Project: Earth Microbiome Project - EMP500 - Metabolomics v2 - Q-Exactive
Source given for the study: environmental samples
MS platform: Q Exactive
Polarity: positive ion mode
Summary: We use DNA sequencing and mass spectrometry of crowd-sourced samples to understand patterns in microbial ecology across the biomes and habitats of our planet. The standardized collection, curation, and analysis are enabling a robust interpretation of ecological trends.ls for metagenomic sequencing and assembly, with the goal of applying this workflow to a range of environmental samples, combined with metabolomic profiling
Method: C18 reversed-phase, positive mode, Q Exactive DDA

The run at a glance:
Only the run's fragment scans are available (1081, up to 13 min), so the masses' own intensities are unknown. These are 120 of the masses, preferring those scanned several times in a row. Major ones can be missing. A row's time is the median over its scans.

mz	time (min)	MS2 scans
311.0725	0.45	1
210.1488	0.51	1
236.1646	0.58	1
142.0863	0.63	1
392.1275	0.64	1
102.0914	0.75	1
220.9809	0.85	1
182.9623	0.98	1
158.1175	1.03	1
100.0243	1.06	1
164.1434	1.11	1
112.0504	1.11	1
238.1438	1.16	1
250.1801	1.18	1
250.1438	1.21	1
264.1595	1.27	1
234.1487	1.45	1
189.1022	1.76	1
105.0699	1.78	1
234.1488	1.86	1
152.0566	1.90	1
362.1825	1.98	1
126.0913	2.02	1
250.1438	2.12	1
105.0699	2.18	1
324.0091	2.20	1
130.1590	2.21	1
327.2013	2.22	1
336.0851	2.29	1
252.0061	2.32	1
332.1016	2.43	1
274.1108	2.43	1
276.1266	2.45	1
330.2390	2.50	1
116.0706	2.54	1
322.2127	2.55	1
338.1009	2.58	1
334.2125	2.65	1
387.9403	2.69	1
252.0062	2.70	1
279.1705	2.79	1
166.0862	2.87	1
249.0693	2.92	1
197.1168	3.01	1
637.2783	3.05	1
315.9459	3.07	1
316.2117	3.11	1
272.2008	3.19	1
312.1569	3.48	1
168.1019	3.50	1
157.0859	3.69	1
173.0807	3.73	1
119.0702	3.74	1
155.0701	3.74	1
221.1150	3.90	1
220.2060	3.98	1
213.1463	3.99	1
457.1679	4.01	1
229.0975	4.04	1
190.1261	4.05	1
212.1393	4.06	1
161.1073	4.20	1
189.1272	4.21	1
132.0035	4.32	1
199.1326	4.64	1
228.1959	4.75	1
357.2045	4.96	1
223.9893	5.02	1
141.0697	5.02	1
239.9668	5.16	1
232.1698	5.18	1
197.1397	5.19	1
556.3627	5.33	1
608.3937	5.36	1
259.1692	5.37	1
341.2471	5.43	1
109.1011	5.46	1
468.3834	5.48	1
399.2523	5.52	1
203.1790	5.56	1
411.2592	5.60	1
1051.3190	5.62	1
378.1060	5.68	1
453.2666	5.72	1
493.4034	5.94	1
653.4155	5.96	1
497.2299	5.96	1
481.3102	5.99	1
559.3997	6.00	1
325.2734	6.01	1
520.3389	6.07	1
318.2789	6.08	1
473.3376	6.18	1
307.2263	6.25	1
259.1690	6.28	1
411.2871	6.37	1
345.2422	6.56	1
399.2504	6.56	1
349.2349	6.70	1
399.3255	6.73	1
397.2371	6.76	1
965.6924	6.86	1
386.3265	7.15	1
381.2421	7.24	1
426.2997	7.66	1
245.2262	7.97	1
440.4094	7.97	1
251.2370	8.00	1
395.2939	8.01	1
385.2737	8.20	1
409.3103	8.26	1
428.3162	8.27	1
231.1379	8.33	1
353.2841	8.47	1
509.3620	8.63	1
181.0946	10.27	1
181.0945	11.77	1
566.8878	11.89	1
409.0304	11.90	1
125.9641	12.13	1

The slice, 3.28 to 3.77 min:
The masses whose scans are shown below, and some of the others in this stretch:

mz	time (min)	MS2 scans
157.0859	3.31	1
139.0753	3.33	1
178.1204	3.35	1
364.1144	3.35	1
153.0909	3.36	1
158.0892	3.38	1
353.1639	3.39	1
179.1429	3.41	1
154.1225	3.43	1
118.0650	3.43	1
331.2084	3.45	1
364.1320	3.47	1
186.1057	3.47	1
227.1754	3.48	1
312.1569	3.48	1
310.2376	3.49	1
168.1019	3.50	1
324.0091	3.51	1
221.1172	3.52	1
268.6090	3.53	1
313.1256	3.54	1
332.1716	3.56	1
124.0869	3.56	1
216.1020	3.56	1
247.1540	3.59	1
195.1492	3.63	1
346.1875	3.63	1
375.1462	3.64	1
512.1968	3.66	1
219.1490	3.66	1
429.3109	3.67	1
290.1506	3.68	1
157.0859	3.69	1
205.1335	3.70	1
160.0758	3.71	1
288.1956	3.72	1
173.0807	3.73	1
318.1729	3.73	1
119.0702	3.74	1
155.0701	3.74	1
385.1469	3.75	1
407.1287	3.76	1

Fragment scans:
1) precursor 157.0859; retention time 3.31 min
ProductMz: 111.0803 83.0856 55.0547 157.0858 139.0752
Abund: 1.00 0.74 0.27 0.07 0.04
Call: Composition C8H13O3+; not identified further. Confidence 1.00.

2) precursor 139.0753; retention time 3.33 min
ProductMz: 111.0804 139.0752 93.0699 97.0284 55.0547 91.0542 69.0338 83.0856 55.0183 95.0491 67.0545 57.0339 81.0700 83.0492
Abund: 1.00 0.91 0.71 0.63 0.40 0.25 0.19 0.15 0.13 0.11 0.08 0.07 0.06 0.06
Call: Composition C8H11O2+; not identified further. Confidence 1.00.

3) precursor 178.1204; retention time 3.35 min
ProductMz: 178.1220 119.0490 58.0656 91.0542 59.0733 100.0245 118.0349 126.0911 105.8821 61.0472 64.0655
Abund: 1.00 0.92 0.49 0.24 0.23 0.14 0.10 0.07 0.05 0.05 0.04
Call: C11H16NO+; most likely C11H15NO as [M+H]+. No structure assigned. Confidence 0.78.

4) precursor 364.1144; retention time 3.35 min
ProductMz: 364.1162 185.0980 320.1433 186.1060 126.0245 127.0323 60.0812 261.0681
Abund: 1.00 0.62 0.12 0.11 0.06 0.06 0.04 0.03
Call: Fragments with one fitting formula: 60.0812 C3H10N+. Candidate ion formulas, none certain: C17H22N3O2S2+ 0.86. Top candidate: [M+H]+ of C17H21N3O2S2.

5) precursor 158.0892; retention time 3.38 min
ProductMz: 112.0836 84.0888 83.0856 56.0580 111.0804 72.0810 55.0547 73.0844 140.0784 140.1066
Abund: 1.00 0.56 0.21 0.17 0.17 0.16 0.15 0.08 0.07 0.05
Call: Losses from the precursor: CH2O2 to 112.0836, C2H2O3 to 84.0888. Composition C8H13O3+; not identified further. The selected precursor is its M+1 isotope peak.

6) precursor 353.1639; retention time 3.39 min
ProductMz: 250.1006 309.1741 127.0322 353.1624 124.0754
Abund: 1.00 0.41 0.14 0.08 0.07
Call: Losses from the precursor: CO2 to 309.1741. Fragments with one fitting formula: 124.0754 C7H10NO+. Candidate ion formulas, none certain: C16H25N4O3S+ 0.78. Top candidate: [M+H]+ of C16H24N4O3S.

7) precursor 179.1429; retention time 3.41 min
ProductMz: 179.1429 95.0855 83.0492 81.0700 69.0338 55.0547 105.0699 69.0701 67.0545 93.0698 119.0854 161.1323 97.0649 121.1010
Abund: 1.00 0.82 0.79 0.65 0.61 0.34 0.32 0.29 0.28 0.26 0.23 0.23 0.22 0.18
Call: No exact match. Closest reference: 12-Hydroxy lauric acid, O=C(O)CCCCCCCCCCCO ([M+H-2H2O]+ 181.1587), shifted by -2.0157 (-H2). That gives C12H19O+. The link is tentative.

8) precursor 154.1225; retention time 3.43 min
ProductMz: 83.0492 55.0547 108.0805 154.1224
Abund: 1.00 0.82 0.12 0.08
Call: Composition C9H16NO+; not identified further. Confidence 1.00.

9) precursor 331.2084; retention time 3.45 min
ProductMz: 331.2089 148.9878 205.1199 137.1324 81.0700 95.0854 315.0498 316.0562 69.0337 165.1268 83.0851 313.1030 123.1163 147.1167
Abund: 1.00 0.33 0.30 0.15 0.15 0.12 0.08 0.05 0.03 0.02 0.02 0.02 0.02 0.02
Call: Composition C15H32NaO6+; not identified further. This ion alone may not settle the call.

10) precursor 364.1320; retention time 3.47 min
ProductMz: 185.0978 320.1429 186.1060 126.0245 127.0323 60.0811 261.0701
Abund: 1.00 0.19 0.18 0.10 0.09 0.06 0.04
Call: C17H22N3O4S+; most likely C17H21N3O4S as [M+H]+. No structure assigned. Confidence 0.79.
Chance of each structure for C17H21N3O4S [M+H]+:
- C[N+](C)(C)C(Cc1cnc(SC(C(=O)O)c2ccccc2)[nH]1)C(=O)[O-] (in silico), p=18%
- something else, p=82%

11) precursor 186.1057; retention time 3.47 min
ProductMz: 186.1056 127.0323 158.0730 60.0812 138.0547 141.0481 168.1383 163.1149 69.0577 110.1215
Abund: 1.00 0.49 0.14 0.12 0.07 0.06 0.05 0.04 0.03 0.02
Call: Composition C8H16N3S+; not identified further. Possibly formed in the source. Confidence 1.00.

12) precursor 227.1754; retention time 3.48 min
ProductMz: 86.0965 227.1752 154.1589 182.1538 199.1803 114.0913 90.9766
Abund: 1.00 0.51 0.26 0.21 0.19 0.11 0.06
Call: Composition C12H23N2O2+; not identified further. Confidence 1.00.

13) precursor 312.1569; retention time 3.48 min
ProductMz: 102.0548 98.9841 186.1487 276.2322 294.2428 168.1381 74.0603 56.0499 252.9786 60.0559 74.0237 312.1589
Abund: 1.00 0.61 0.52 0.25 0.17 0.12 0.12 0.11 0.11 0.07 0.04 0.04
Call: Tentative composition C17H23NNaO3+. Possibly formed in the source. Confidence 0.80.

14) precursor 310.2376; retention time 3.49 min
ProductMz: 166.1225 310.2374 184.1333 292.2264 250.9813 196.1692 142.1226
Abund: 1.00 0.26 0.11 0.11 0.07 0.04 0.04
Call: Composition C18H32NO3+; not identified further. Confidence 1.00.

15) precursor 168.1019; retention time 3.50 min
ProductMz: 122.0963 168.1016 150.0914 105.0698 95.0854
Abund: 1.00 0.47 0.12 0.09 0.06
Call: C9H14NO2+; most likely C9H13NO2 as [M+H]+. No structure assigned. Confidence 0.90.

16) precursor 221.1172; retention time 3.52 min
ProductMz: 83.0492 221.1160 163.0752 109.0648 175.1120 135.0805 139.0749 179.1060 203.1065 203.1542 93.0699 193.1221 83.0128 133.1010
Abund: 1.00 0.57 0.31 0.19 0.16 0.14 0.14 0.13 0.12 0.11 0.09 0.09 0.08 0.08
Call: Composition C13H17O3+; not identified further. Confidence 1.00.

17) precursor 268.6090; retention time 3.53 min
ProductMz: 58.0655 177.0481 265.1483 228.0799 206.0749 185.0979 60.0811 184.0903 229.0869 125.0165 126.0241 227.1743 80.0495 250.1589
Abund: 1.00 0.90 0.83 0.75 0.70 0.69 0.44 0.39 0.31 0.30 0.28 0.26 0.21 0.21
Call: Fragments with one fitting formula: 60.0811 C3H10N+, 58.0655 C3H8N+.

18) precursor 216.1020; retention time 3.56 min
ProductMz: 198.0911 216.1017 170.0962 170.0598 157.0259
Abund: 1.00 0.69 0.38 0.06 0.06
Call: C13H14NO2+; most likely C13H13NO2 as [M+H]+. No structure assigned. Confidence 0.99.

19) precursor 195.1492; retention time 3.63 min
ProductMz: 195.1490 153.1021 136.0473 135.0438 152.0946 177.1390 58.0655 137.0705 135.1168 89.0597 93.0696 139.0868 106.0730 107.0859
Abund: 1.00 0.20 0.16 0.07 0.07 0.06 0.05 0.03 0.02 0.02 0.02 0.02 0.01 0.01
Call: Losses from the precursor: H2O to 177.1390, C3H6 to 153.1021. Tentative composition C11H19N2O+. Confidence 0.86.

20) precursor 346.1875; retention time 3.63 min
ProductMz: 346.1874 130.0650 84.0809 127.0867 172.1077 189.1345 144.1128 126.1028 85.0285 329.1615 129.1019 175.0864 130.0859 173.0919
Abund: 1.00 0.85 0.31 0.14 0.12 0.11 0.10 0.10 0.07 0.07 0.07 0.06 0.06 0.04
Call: Tentative composition C17H24N5O3+. Confidence 0.51.

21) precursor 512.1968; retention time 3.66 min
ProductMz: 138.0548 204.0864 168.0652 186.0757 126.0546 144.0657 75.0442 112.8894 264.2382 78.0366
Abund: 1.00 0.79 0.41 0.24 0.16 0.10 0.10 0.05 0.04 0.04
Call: [M+H-H2O]+ of C20H35NO15; a weak lead is globo-H, CC(=O)NC1C(O)OC(CO)C(O)C1OC1OC(CO)C(O)C(O)C1OC1OC(C)C(O)C(O)C1O or something close to it. Confidence 0.52.
Chance of each structure for C20H35NO15 [M+H-H2O]+:
- globo-H, CC(=O)NC1C(O)OC(CO)C(O)C1OC1OC(CO)C(O)C(O)C1OC1OC(C)C(O)C(O)C1O, p=31%
- Glycan Le-X Trisaccharide, CC(=O)NC1C(O)OC(CO)C(OC2OC(CO)C(O)C(O)C2O)C1OC1OC(C)C(O)C(O)C1O, p=8%
- Glycan Le-A Trisaccharide, CC(=O)NC1C(O)OC(CO)C(OC2OC(C)C(O)C(O)C2O)C1OC1OC(CO)C(O)C(O)C1O, p=6%
- something else, p=55%

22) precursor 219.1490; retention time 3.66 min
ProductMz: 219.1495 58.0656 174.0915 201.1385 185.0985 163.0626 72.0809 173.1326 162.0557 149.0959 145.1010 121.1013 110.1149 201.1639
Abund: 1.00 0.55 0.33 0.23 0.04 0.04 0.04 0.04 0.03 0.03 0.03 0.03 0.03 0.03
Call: Losses from the precursor: H2O to 201.1385, C2H7N to 174.0915. [M+H]+ of C13H18N2O; a weak lead is 5-MeO-DMT, COc1ccc2[nH]cc(CCN(C)C)c2c1 or something close to it. Confidence 0.55.
Chance of each structure for C13H18N2O [M+H]+:
- 5-MeO-DMT, COc1ccc2[nH]cc(CCN(C)C)c2c1, p=50%
- O-Methylpsilocine, COc1cccc2[nH]cc(CCN(C)C)c12, p=5%
- 3-[2-(dimethylamino)ethyl]-6-methyl-1H-indol-4-ol, Cc1cc(O)c2c(CCN(C)C)c[nH]c2c1, p=3%
- something else, p=42%

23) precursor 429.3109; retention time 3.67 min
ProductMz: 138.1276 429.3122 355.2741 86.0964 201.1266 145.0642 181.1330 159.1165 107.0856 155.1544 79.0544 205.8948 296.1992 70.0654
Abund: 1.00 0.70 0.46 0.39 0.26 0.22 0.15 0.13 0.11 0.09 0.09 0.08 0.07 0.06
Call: Composition C26H41N2O3+; not identified further. Confidence 0.96.

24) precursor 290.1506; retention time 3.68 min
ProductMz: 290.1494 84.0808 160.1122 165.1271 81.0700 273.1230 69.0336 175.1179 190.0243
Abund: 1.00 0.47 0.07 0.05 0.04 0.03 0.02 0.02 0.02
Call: Fragments with one fitting formula: 165.1271 C11H17O+, 160.1122 C11H14N+, 84.0808 C5H10N+, 81.0700 C6H9+. Commonly read as 84.0808 (lysine or pipecolate immonium), though other structures fit. Candidate ion formulas, none certain: C15H20N3O3+ 0.68.

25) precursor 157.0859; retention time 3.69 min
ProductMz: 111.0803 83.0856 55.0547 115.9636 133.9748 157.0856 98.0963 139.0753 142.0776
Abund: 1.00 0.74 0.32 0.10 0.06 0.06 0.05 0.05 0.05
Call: Composition C8H13O3+; not identified further. Confidence 1.00.

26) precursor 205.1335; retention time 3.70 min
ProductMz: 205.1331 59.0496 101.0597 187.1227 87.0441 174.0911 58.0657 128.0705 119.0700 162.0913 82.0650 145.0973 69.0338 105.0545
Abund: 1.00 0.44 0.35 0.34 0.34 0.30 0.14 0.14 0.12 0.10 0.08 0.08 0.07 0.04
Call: Losses from the precursor: H2O to 187.1227, CH5N to 174.0911. C12H17N2O+; most likely C12H16N2O as [M+H]+. No structure assigned. Confidence 0.82.
Chance of each structure for C12H16N2O [M+H]+:
- 5-MeO-NMT, CNCCc1c[nH]c2ccc(OC)cc12, p=32%
- 2-[2-(methylamino)propyl]-1H-indol-6-ol, CNC(C)Cc1cc2ccc(O)cc2[nH]1, p=13%
- something else, p=55%

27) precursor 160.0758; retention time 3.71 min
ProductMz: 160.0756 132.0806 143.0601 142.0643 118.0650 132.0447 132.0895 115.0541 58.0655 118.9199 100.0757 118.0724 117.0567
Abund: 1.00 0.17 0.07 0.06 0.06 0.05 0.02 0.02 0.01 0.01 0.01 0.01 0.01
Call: Composition C10H10NO+; not identified further. Confidence 1.00.

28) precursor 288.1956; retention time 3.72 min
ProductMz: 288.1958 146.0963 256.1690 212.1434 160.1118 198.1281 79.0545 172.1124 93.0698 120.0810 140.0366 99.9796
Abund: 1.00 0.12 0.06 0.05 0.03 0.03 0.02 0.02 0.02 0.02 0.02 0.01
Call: Composition C18H26NO2+; not identified further. Confidence 0.98.

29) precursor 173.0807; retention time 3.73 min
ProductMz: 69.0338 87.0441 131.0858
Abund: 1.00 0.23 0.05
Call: Composition C8H13O4+; not identified further. Confidence 0.98.

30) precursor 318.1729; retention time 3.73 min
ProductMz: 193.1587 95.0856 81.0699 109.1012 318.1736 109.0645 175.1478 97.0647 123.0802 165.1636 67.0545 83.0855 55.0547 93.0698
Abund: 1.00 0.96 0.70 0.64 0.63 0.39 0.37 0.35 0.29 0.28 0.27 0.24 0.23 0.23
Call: Composition C15H28NO4S+; not identified further. Confidence 0.95.

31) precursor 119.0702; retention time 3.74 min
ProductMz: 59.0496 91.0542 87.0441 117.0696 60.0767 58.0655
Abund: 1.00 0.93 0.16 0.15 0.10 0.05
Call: Losses from the precursor: CH4O to 87.0441, C2H4O2 to 59.0496. C5H11O3+; most likely C5H10O3 as [M+H]+. No structure assigned.

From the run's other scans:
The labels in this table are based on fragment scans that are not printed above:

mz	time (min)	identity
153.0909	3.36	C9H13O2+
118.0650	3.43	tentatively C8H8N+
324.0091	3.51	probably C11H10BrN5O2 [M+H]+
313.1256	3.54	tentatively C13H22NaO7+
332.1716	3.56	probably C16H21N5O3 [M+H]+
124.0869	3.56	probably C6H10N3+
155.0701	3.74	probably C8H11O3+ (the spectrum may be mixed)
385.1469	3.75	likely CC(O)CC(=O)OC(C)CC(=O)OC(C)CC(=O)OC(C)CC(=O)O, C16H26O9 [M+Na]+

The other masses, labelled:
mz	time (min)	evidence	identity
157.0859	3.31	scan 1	C8H13O3+
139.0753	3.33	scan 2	C8H11O2+
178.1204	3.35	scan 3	probably C11H15NO [M+H]+
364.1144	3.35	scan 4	not assigned
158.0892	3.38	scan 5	perhaps an isotope peak of C8H13O3+
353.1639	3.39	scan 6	not assigned
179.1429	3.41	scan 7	C12H19O+
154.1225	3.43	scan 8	C9H16NO+
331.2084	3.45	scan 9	probably C15H32NaO6+
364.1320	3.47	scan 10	probably C17H21N3O4S [M+H]+
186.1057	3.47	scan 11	C8H16N3S+
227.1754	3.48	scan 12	C12H23N2O2+
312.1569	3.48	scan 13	tentatively C17H23NNaO3+
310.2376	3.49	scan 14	C18H32NO3+
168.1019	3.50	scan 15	probably C9H13NO2 [M+H]+
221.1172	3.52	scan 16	C13H17O3+
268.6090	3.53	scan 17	not assigned
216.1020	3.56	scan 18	probably C13H13NO2 [M+H]+
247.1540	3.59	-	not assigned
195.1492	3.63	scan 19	tentatively C11H19N2O+
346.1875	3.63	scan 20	tentatively C17H24N5O3+
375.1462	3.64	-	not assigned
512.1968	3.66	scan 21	tentatively globo-H or an isomer, C20H35NO15 [M+H-H2O]+
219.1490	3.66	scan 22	tentatively 5-MeO-DMT or an isomer, C13H18N2O [M+H]+
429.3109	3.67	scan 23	C26H41N2O3+
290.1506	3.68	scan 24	not assigned
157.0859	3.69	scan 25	C8H13O3+
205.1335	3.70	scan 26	probably C12H16N2O [M+H]+
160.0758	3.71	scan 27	C10H10NO+
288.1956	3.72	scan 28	C18H26NO2+
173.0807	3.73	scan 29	C8H13O4+
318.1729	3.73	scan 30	C15H28NO4S+
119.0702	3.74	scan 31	probably C5H10O3 [M+H]+
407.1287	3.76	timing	probably [M+2Na-H]+ of the molecule that gives 385.1469 (C16H26O9)

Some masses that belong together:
- At 3.75 min, 2 masses probably come from one molecule, likely CC(O)CC(=O)OC(C)CC(=O)OC(C)CC(=O)OC(C)CC(=O)O (C16H26O9): 385.1469 [M+Na]+ and 407.1287 [M+2Na-H]+.